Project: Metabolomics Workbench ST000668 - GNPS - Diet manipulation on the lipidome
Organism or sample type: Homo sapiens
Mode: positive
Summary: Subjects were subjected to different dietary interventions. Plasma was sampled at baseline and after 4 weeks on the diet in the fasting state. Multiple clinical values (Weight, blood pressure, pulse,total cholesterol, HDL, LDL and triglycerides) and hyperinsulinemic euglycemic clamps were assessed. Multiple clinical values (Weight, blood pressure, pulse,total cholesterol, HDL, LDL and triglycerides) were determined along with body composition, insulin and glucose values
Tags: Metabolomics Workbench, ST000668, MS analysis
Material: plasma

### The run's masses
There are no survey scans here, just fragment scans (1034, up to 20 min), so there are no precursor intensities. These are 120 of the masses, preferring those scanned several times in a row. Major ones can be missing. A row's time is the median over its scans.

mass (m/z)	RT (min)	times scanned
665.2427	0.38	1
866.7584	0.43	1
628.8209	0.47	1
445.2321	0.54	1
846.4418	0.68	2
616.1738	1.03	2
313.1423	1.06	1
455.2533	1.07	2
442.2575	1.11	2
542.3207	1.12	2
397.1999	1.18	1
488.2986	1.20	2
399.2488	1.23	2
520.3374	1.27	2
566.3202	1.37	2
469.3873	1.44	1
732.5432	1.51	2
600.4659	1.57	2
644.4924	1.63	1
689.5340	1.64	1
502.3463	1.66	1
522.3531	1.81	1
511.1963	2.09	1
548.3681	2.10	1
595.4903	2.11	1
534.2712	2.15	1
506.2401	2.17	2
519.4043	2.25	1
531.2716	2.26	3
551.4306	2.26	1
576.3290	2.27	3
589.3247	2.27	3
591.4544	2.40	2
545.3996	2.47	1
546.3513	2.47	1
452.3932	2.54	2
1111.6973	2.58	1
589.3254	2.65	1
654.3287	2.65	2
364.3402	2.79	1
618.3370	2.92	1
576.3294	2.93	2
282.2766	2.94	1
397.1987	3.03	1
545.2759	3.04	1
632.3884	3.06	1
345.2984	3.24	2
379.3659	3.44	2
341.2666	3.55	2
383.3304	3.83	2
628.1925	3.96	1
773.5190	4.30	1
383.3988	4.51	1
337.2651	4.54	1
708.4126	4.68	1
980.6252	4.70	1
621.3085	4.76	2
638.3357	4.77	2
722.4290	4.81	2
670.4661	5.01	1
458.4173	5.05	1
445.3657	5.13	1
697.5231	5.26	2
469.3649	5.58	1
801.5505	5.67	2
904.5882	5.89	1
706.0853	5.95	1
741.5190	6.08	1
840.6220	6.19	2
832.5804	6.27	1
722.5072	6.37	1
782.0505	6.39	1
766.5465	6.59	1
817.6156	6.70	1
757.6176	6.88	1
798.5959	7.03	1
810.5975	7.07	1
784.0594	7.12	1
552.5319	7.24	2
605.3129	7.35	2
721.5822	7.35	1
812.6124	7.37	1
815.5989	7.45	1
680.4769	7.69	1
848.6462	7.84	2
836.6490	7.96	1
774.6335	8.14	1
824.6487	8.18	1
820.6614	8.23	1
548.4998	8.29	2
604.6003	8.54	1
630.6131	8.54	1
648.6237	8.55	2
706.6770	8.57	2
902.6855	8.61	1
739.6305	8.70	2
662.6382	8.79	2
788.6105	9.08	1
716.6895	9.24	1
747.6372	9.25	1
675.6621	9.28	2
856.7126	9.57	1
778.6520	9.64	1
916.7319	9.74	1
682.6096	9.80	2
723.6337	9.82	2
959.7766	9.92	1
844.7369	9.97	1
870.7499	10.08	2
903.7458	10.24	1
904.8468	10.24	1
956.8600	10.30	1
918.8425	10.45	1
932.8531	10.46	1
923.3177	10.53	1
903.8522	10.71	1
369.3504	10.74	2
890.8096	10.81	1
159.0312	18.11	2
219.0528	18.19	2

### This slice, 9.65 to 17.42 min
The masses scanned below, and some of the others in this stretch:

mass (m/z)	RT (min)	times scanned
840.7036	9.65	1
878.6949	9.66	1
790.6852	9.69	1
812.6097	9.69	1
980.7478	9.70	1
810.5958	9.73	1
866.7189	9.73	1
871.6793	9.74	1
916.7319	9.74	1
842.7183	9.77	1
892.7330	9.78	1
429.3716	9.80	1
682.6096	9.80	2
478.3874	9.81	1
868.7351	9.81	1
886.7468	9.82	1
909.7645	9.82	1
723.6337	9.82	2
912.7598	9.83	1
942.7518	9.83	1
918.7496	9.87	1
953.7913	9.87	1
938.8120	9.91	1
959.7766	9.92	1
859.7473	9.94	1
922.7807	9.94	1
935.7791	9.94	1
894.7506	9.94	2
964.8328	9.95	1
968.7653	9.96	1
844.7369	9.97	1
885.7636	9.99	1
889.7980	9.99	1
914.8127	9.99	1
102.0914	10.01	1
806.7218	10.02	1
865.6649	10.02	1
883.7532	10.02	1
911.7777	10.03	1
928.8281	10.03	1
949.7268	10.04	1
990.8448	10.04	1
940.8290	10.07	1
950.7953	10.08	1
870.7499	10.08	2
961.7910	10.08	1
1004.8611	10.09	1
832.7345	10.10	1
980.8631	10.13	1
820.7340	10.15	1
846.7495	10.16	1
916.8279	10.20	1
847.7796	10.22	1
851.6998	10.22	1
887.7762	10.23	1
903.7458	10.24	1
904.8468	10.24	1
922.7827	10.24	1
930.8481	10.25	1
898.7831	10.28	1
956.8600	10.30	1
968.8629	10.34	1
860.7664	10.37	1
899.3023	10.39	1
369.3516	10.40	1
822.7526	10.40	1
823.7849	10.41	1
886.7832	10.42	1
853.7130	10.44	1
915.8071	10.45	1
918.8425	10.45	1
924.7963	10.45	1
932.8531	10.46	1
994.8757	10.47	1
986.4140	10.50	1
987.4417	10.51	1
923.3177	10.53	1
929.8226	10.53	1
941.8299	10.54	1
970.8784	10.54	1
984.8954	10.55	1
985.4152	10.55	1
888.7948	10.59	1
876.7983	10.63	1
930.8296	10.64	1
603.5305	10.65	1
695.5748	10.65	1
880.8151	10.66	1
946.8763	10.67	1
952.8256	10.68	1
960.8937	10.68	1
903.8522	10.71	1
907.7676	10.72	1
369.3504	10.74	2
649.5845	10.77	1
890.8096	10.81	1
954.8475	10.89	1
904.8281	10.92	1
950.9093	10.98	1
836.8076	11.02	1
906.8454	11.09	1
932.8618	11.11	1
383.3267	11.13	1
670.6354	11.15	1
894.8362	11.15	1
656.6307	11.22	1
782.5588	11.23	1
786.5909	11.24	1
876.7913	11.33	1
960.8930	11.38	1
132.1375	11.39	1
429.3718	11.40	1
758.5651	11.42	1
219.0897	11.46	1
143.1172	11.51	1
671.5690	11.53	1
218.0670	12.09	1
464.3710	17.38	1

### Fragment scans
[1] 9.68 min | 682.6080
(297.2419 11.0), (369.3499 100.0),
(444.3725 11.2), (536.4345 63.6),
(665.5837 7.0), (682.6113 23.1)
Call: [M+NH4]+ of CE 18:2;O, C45H76O3.
Fragment ions:
682.6113 = C45H80NO3+ precursor
665.5837 = C45H77O3+ (loss of NH3)
369.3499 = C27H45+
297.2419 = C18H33O3+

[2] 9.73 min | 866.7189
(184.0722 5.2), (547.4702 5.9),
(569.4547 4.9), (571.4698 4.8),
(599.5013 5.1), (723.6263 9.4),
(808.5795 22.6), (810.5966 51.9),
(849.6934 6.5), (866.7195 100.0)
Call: Composition C55H96NO6+; not identified further.

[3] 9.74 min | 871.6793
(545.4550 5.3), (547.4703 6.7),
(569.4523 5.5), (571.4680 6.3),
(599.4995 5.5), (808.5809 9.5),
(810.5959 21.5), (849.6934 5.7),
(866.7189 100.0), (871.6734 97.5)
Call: Ion formula probably C55H92NaO6+. Much of the strong signal is not assigned to this ion.

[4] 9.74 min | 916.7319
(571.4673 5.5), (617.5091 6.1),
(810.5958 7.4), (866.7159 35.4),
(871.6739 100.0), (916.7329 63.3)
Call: Ion formula probably C59H98NO6+. This scan alone may not settle the call.
Fragment ions:
916.7329 = C59H98NO6+ precursor
871.6739 = C57H91O6+ (loss of C2H7N)
866.7159 = C55H96NO6+ (loss of C4H2)
617.5091 = C39H69O5+
571.4673 = C37H63O4+

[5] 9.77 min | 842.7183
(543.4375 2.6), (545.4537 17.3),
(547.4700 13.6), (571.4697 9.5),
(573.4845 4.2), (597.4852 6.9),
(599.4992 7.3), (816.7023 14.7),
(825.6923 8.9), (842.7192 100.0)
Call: Composition C53H96NO6+; not identified further. Class: Glycerolipids.
Fragment ions:
842.7192 = C53H96NO6+ precursor
825.6923 = C53H93O6+ (loss of NH3)
816.7023 = C51H94NO6+ (loss of C2H2)
599.4992 = C39H67O4+
597.4852 = C39H65O4+
573.4845 = C37H65O4+
571.4697 = C37H63O4+
547.4700 = C35H63O4+
545.4537 = C35H61O4+
543.4375 = C35H59O4+

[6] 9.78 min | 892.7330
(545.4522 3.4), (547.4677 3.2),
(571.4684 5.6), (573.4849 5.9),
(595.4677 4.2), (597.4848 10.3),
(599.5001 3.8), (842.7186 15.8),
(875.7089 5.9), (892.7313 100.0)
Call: Composition C57H98NO6+; not identified further. Class: Glycerolipids.
Fragment ions:
892.7313 = C57H98NO6+ precursor
875.7089 = C57H95O6+ (loss of NH3)
842.7186 = C53H96NO6+ (loss of C4H2)
599.5001 = C39H67O4+
597.4848 = C39H65O4+
595.4677 = C39H63O4+
573.4849 = C37H65O4+
571.4684 = C37H63O4+
547.4677 = C35H63O4+
545.4522 = C35H61O4+

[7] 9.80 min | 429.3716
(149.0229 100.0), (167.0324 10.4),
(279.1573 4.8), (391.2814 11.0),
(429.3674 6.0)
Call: Composition C29H49O2+; not identified further. This scan alone may not settle the call. Much of the strong signal is not assigned to this ion.

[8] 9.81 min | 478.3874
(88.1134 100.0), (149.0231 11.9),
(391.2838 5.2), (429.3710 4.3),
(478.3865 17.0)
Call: Ion formula probably C29H52NO4+. This scan alone may not settle the call.

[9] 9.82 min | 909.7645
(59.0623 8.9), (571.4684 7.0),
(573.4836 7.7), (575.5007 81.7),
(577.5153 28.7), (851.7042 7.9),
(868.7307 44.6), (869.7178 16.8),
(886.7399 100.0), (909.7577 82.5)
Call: Ion formula probably C57H101N2O6+. Another ion of the same compound would help confirm this.
Fragment ions:
909.7577 = C57H101N2O6+ precursor
868.7307 = C55H98NO6+ (loss of C2H3N)
851.7042 = C55H95O6+ (loss of C2H6N2)

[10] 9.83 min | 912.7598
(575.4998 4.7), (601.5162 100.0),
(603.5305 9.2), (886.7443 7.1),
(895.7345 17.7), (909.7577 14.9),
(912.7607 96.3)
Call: Ion formula probably C57H102NO7+.
Fragment ions:
912.7607 = C57H102NO7+ precursor
895.7345 = C57H99O7+ (loss of NH3)
886.7443 = C55H100NO7+ (loss of C2H2)
603.5305 = C39H71O4+
601.5162 = C39H69O4+
575.4998 = C37H67O4+

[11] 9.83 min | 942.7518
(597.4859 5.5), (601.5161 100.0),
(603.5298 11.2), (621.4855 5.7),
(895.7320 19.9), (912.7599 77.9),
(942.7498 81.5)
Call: Ion formula probably C61H100NO6+.
Fragment ions:
942.7498 = C61H100NO6+ precursor
621.4855 = C41H65O4+
603.5298 = C39H71O4+
601.5161 = C39H69O4+
597.4859 = C39H65O4+

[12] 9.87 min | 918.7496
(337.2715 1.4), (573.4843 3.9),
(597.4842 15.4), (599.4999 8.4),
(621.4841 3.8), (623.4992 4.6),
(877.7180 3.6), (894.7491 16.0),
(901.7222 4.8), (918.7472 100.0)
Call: Composition C59H100NO6+; not identified further. Class: Glycerolipids.
Fragment ions:
918.7472 = C59H100NO6+ precursor
901.7222 = C59H97O6+ (loss of NH3)
623.4992 = C41H67O4+
621.4841 = C41H65O4+
599.4999 = C39H67O4+
597.4842 = C39H65O4+
573.4843 = C37H65O4+
337.2715 = C21H37O3+

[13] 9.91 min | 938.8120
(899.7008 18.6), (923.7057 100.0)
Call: Ion formula probably C60H108NO6+. This scan alone may not settle the call. Much of the strong signal is not assigned to this ion.

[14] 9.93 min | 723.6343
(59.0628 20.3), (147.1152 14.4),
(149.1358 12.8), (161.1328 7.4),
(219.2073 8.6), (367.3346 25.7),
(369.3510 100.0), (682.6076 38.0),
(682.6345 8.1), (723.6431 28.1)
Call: Ion formula probably C47H83N2O3+. Another ion of the same compound would help confirm this.
Fragment ions:
723.6431 = C47H83N2O3+ precursor
682.6076 = C45H80NO3+ (loss of C2H3N)
369.3510 = C27H45+
367.3346 = C27H43+
219.2073 = C11H27N2O2+
161.1328 = C12H17+
147.1152 = C11H15+

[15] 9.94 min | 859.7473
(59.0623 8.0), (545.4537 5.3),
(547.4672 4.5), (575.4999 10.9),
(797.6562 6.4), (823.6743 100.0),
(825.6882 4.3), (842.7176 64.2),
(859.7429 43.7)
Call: Ion formula probably C53H99N2O6+. Another ion of the same compound would help confirm this.

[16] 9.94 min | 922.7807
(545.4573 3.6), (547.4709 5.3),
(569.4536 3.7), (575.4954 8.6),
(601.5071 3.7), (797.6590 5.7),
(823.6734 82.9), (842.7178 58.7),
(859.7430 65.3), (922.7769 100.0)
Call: Ion formula probably C59H104NO6+.
Fragment ions:
922.7769 = C59H104NO6+ precursor
842.7178 = C53H96NO6+ (loss of C6H8)
823.6734 = C53H91O6+ (loss of C6H13N)
797.6590 = C51H89O6+
569.4536 = C37H61O4+
547.4709 = C35H63O4+

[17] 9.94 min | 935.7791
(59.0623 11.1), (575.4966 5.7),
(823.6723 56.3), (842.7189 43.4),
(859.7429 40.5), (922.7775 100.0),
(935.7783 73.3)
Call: Ion formula probably C59H103N2O6+. Another ion of the same compound would help confirm this.
Fragment ions:
935.7783 = C59H103N2O6+ precursor
859.7429 = C53H99N2O6+ (loss of C6H4)
842.7189 = C53H96NO6+ (loss of C6H7N)
823.6723 = C53H91O6+
575.4966 = C32H67N2O6+

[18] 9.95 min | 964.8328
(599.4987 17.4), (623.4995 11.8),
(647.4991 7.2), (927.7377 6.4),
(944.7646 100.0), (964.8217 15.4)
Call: Ion formula probably C62H110NO6+. Much of the strong signal is not assigned to this ion.

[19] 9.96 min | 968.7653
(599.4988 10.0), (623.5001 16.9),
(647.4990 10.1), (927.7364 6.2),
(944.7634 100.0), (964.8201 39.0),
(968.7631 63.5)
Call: Composition C63H102NO6+; not identified further.

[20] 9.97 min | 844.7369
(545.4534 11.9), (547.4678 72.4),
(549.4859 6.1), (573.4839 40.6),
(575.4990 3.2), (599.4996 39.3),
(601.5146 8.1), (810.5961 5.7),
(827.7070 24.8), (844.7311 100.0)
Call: [M+NH4]+ of TG 50:4, C53H94O6 (rule-based lipid annotation). Sum composition; the individual chains are not resolved.
Fragment ions:
844.7311 = C53H98NO6+ precursor
827.7070 = C53H95O6+ (loss of NH3)
601.5146 = C39H69O4+
599.4996 = C39H67O4+
575.4990 = C37H67O4+
573.4839 = C37H65O4+
549.4859 = C35H65O4+
547.4678 = C35H63O4+
545.4534 = C35H61O4+

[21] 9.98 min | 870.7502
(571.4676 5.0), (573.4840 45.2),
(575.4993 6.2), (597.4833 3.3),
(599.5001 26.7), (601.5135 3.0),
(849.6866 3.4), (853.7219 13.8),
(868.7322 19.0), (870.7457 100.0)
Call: Composition C55H100NO6+; not identified further. Class: Glycerolipids.
Fragment ions:
870.7457 = C55H100NO6+ precursor
853.7219 = C55H97O6+ (loss of NH3)
601.5135 = C39H69O4+
599.5001 = C39H67O4+
597.4833 = C39H65O4+
575.4993 = C37H67O4+
573.4840 = C37H65O4+
571.4676 = C37H63O4+

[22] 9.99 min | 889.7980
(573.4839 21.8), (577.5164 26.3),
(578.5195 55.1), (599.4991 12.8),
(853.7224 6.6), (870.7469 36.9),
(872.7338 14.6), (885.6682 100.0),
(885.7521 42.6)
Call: Ion formula probably C56H106NO6+. What was isolated is the M+1 isotope of that ion.

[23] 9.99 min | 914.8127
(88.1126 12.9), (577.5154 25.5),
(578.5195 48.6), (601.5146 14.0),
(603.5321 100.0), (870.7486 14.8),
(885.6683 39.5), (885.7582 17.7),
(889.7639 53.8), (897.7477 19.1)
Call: Ion C58H108NO6+, likely [M+NH4]+ of C58H104O6; structure open.

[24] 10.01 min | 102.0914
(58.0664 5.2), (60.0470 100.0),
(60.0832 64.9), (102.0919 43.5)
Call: Ion formula probably C5H12NO+.

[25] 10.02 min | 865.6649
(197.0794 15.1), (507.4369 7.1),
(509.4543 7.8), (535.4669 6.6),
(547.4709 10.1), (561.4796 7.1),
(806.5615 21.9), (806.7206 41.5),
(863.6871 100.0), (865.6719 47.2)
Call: Appears at about the same time as scan 20, and the two masses fit one molecule, C53H94O6, as [M+NH4]+ there and [M+K]+ here. That would make the ion C53H94KO6+.

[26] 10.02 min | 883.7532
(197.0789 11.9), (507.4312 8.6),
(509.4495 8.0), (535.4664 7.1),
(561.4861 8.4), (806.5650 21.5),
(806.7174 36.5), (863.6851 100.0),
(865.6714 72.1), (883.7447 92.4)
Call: Ion formula probably C56H100NO6+. What was isolated is the M+1 isotope of that ion.

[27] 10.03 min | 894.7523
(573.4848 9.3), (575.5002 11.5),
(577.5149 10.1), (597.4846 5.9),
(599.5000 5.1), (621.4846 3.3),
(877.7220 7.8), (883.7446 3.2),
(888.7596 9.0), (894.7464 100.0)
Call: triacylglycerol; TG 54:7; C57H96O6; [M+NH4]+.
Fragment ions:
894.7464 = C57H100NO6+ precursor
877.7220 = C57H97O6+ (loss of NH3)
621.4846 = C41H65O4+
599.5000 = C39H67O4+
597.4846 = C39H65O4+
577.5149 = C37H69O4+
575.5002 = C37H67O4+
573.4848 = C37H65O4+

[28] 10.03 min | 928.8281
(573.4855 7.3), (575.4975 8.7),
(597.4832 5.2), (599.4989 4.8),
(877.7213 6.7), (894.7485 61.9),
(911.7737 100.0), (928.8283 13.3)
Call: Composition C59H110NO6+; not identified further. Much of the strong signal is not assigned to this ion.

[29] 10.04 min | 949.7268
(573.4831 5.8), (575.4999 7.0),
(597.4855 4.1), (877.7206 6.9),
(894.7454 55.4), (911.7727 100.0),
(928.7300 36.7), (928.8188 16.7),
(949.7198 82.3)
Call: Ion formula probably C61H98NaO6+. Another ion of the same compound would help confirm this.

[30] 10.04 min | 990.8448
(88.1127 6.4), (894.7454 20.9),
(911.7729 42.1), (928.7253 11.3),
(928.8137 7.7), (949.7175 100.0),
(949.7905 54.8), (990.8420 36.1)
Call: Ion formula probably C64H112NO6+. Much of the strong signal is not assigned to this ion.

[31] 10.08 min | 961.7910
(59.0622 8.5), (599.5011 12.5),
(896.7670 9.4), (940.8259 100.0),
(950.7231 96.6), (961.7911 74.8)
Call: Ion formula probably C61H105N2O6+. Another ion of the same compound would help confirm this. Much of the strong signal is not assigned to this ion.

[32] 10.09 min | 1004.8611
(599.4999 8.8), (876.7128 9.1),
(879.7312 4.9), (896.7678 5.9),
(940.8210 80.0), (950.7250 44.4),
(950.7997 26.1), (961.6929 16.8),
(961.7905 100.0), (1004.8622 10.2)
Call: Ion formula probably C65H114NO6+. Much of the strong signal is not assigned to this ion.

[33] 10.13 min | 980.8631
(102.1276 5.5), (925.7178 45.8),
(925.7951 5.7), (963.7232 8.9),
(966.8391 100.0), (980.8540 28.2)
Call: Ion formula probably C63H114NO6+. This scan alone may not settle the call.
Fragment ions:
980.8540 = C63H114NO6+ precursor
966.8391 = C62H112NO6+ (loss of CH2)

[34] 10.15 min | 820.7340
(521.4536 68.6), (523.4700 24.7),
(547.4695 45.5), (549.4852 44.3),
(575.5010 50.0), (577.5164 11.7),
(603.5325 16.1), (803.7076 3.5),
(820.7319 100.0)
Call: Level 3: TG 48:2 | C51H94O6 | [M+NH4]+.
Fragment ions:
820.7319 = C51H98NO6+ precursor
803.7076 = C51H95O6+ (loss of NH3)
603.5325 = C39H71O4+
577.5164 = C37H69O4+
575.5010 = C37H67O4+
549.4852 = C35H65O4+
547.4695 = C35H63O4+
523.4700 = C33H63O4+
521.4536 = C33H61O4+

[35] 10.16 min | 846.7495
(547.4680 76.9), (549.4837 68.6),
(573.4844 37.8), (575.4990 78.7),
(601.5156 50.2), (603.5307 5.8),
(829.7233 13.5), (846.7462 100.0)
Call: triacylglycerol; TG 50:3; C53H96O6; [M+NH4]+.
Fragment ions:
846.7462 = C53H100NO6+ precursor
829.7233 = C53H97O6+ (loss of NH3)
603.5307 = C39H71O4+
601.5156 = C39H69O4+
575.4990 = C37H67O4+
573.4844 = C37H65O4+
549.4837 = C35H65O4+
547.4680 = C35H63O4+

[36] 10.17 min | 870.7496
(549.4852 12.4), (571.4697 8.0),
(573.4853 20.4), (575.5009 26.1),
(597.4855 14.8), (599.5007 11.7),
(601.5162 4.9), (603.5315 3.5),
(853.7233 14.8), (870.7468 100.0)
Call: [M+NH4]+ of TG 52:5, C55H96O6 (rule-based lipid annotation).
Fragment ions:
870.7468 = C55H100NO6+ precursor
853.7233 = C55H97O6+ (loss of NH3)
603.5315 = C39H71O4+
601.5162 = C39H69O4+
599.5007 = C39H67O4+
597.4855 = C39H65O4+
575.5009 = C37H67O4+
573.4853 = C37H65O4+
571.4697 = C37H63O4+
549.4852 = C35H65O4+

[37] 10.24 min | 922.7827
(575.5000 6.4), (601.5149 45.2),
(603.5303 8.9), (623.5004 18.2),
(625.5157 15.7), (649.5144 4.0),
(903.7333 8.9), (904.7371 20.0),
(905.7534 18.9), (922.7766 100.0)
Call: Lipid: TG 56:7 (C59H100O6, [M+NH4]+). Only the total of carbons and double bonds is known.
Fragment ions:
922.7766 = C59H104NO6+ precursor
905.7534 = C59H101O6+ (loss of NH3)
649.5144 = C43H69O4+
625.5157 = C41H69O4+
623.5004 = C41H67O4+
603.5303 = C39H71O4+
601.5149 = C39H69O4+
575.5000 = C37H67O4+

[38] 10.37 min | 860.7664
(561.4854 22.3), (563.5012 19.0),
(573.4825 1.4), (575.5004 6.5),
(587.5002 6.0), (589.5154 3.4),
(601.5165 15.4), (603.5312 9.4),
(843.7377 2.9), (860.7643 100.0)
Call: Level 3: TG 51:3 | C54H98O6 | [M+NH4]+. Only the total of carbons and double bonds is known.
Fragment ions:
860.7643 = C54H102NO6+ precursor
843.7377 = C54H99O6+ (loss of NH3)
603.5312 = C39H71O4+
601.5165 = C39H69O4+
589.5154 = C38H69O4+
587.5002 = C38H67O4+
575.5004 = C37H67O4+
573.4825 = C37H65O4+
563.5012 = C36H67O4+
561.4854 = C36H65O4+

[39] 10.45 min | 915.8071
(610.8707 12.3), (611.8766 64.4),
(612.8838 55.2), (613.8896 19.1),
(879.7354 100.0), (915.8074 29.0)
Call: Ion formula probably C57H107N2O6+. Another ion of the same compound would help confirm this. Much of the strong signal is not assigned to this ion.

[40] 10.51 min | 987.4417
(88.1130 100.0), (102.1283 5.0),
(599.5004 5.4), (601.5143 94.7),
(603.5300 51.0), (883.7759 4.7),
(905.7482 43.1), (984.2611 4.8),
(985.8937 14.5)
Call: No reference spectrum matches. No confident formula. By mass alone: 102.1283 C6H16N+, 88.1130 C5H14N+.

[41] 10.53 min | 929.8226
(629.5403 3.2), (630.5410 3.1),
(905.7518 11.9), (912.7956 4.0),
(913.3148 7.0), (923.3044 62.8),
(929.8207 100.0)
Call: Composition C58H109N2O6+; not identified further. Another ion of the same compound would help confirm this.

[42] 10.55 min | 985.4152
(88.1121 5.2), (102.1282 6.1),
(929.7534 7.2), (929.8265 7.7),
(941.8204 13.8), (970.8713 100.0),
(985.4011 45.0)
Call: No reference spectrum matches. No confident formula. By mass alone: 102.1282 C6H16N+, 88.1121 C5H14N+.

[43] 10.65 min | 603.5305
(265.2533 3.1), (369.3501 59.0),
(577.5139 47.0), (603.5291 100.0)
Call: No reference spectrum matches. Tentative formulas, best first: C39H71O4+ 0.74. Top candidate: [M+H]+ of C39H70O4. Assuming C39H71O4+: fragments: 577.5139 C37H69O4+, 369.3501 C27H45+, 265.2533 C18H33O+.

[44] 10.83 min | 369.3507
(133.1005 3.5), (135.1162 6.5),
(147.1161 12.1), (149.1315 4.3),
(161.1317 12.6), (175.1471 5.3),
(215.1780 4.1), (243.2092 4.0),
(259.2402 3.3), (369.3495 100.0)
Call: Composition C27H45+; not identified further.
Fragment ions:
369.3495 = C27H45+ precursor
259.2402 = C19H31+
243.2092 = C18H27+
215.1780 = C16H23+
175.1471 = C13H19+
161.1317 = C12H17+
149.1315 = C11H17+
147.1161 = C11H15+
135.1162 = C10H15+
133.1005 = C10H13+

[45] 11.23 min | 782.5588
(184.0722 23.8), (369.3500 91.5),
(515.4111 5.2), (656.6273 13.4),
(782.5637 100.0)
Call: Ion C44H81NO8P+, likely [M+H]+ of C44H80NO8P; structure open.
Fragment ions:
782.5637 = C44H81NO8P+ precursor
515.4111 = C33H55O4+
369.3500 = C27H45+
184.0722 = C5H15NO4P+

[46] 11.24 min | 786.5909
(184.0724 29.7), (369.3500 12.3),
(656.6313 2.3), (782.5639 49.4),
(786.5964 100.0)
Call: Ion formula probably C44H85NO8P+.

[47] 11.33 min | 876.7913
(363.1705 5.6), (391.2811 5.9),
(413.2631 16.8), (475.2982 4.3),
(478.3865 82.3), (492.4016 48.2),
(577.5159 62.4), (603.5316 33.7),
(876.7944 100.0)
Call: Ion formula probably C55H106NO6+. Class: Glycerolipids.
Fragment ions:
876.7944 = C55H106NO6+ precursor
603.5316 = C39H71O4+
577.5159 = C37H69O4+
492.4016 = C30H54NO4+
478.3865 = C29H52NO4+
391.2811 = C24H39O4+

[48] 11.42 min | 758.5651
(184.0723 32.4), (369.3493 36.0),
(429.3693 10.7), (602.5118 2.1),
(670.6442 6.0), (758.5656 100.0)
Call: phosphatidylcholine; PC 34:2; C42H80NO8P; [M+H]+.
Fragment ions:
758.5656 = C42H81NO8P+ precursor
602.5118 = C38H68NO4+
429.3693 = C29H49O2+
369.3493 = C27H45+
184.0723 = C5H15NO4P+

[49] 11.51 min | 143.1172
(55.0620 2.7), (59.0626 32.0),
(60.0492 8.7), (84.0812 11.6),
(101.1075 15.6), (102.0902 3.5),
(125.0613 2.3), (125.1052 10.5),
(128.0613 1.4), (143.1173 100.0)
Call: Ion formula probably C7H15N2O+. Another ion of the same compound would help confirm this.

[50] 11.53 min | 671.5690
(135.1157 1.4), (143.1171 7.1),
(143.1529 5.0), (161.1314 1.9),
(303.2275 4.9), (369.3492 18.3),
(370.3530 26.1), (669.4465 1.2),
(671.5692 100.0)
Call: Probably CE 18:2, C45H76O2, as [M+Na]+.
Fragment ions:
671.5692 = C45H76NaO2+ precursor
303.2275 = C18H32NaO2+
161.1314 = C12H17+
135.1157 = C10H15+

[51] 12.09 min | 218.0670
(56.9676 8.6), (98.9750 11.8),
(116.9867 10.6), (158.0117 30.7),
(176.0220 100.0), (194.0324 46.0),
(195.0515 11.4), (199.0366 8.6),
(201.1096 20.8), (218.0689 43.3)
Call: Likely calcium adduct ion: CaC5H14N4O3+.

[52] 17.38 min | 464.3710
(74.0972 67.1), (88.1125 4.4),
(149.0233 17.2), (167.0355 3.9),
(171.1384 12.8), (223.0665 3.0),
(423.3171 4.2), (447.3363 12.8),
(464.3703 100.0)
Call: Ion formula probably C28H50NO4+.
Fragment ions:
464.3703 = C28H50NO4+ precursor
171.1384 = C10H19O2+
149.0233 = C8H5O3+
88.1125 = C5H14N+
74.0972 = C4H12N+

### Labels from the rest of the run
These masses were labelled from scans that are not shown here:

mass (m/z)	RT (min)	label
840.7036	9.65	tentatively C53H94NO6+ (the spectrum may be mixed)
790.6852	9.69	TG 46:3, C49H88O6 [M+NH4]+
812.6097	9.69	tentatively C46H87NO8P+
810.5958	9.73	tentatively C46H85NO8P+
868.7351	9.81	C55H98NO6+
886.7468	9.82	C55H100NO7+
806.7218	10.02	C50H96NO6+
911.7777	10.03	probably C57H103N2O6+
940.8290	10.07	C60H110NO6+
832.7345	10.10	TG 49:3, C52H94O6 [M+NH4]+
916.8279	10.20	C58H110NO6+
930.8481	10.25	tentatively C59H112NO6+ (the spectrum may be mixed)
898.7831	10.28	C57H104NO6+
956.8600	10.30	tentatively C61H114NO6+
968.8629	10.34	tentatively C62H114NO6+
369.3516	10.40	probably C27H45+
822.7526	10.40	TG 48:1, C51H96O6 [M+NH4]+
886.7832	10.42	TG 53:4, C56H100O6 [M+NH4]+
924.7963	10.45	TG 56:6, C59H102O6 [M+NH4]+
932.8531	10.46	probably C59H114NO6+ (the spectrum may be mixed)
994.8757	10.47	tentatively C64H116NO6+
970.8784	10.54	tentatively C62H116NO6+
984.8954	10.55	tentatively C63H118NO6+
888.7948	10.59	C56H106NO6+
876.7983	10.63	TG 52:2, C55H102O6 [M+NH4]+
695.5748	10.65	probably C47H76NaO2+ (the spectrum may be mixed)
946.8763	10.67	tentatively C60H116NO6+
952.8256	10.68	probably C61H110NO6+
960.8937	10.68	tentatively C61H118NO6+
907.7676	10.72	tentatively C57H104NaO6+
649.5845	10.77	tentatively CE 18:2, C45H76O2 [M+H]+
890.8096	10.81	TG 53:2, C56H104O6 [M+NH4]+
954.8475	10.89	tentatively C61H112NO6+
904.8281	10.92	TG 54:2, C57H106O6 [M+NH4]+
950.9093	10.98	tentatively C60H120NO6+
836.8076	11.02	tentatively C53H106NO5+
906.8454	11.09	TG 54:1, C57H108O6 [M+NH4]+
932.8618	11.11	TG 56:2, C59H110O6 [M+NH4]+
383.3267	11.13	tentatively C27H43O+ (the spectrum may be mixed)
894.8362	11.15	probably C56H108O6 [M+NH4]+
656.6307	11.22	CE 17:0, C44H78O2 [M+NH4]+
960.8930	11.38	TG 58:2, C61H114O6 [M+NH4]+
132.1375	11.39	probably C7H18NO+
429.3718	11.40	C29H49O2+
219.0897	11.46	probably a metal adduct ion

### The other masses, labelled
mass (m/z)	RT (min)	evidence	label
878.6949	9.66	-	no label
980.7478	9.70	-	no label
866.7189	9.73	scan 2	probably C55H96NO6+
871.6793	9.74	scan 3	tentatively C55H92NaO6+ (the spectrum may be mixed)
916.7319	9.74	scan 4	tentatively C59H98NO6+
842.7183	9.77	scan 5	C53H96NO6+
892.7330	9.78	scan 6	C57H98NO6+
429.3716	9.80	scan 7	probably C29H49O2+ (the spectrum may be mixed)
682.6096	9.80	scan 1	CE 18:2;O, C45H76O3 [M+NH4]+
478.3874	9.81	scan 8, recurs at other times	tentatively C29H52NO4+ (perhaps background, or a peak's tail)
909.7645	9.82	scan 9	tentatively C57H101N2O6+
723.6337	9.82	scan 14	tentatively C47H83N2O3+
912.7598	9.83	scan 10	tentatively C57H102NO7+
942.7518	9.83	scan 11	tentatively C61H100NO6+
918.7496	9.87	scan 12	C59H100NO6+
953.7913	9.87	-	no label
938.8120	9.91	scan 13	tentatively C60H108NO6+ (the spectrum may be mixed)
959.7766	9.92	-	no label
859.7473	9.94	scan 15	tentatively C53H99N2O6+
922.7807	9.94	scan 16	tentatively C59H104NO6+
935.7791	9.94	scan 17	tentatively C59H103N2O6+
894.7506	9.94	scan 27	TG 54:7, C57H96O6 [M+NH4]+
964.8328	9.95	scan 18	tentatively C62H110NO6+ (the spectrum may be mixed)
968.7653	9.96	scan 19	probably C63H102NO6+
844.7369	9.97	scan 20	TG 50:4, C53H94O6 [M+NH4]+
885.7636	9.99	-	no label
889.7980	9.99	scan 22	perhaps an isotope peak of C56H106NO6+
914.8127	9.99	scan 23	probably C58H104O6 [M+NH4]+
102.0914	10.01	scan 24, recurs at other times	tentatively C5H12NO+ (perhaps background, or a peak's tail)
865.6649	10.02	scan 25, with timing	probably [M+K]+ of the molecule that gives 844.7369 (TG 50:4)
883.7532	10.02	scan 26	perhaps an isotope peak of C56H100NO6+
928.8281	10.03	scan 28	probably C59H110NO6+ (the spectrum may be mixed)
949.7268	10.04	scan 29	tentatively C61H98NaO6+
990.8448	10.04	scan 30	tentatively C64H112NO6+ (the spectrum may be mixed)
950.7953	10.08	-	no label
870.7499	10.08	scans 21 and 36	TG 52:5, C55H96O6 [M+NH4]+
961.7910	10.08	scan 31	tentatively C61H105N2O6+ (the spectrum may be mixed)
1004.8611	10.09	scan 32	tentatively C65H114NO6+ (the spectrum may be mixed)
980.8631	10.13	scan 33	tentatively C63H114NO6+
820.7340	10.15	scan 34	TG 48:2, C51H94O6 [M+NH4]+
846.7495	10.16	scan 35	TG 50:3, C53H96O6 [M+NH4]+
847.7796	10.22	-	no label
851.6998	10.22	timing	probably [M+Na]+ of the molecule that gives 846.7495 (TG 50:3)
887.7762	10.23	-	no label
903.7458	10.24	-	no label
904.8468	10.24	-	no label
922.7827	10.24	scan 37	TG 56:7, C59H100O6 [M+NH4]+
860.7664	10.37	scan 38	TG 51:3, C54H98O6 [M+NH4]+
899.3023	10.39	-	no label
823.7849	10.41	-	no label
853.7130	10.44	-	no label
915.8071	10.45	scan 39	tentatively C57H107N2O6+ (the spectrum may be mixed)
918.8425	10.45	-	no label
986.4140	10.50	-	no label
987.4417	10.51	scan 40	no label
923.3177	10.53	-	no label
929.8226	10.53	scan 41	probably C58H109N2O6+
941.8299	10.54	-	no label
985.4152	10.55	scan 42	no label
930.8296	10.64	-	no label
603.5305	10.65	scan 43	no label
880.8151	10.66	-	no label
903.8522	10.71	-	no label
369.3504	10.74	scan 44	C27H45+
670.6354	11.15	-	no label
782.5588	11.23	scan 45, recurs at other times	probably C44H80NO8P [M+H]+ (perhaps background, or a peak's tail)
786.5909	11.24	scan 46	tentatively C44H85NO8P+
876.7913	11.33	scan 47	tentatively C55H106NO6+
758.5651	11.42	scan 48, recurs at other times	PC 34:2, C42H80NO8P [M+H]+ (perhaps background, or a peak's tail)
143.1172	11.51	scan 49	tentatively C7H15N2O+
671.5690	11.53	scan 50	likely CE 18:2, C45H76O2 [M+Na]+
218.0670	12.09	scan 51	probably a calcium adduct ion
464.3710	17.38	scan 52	tentatively C28H50NO4+

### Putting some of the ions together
- At 9.97 min, 2 masses probably come from one molecule, TG 50:4 (C53H94O6): 844.7369 [M+NH4]+ and 865.6649 [M+K]+.
- At 10.16 min, 2 masses probably come from one molecule, TG 50:3 (C53H96O6): 846.7495 [M+NH4]+ and 851.6998 [M+Na]+.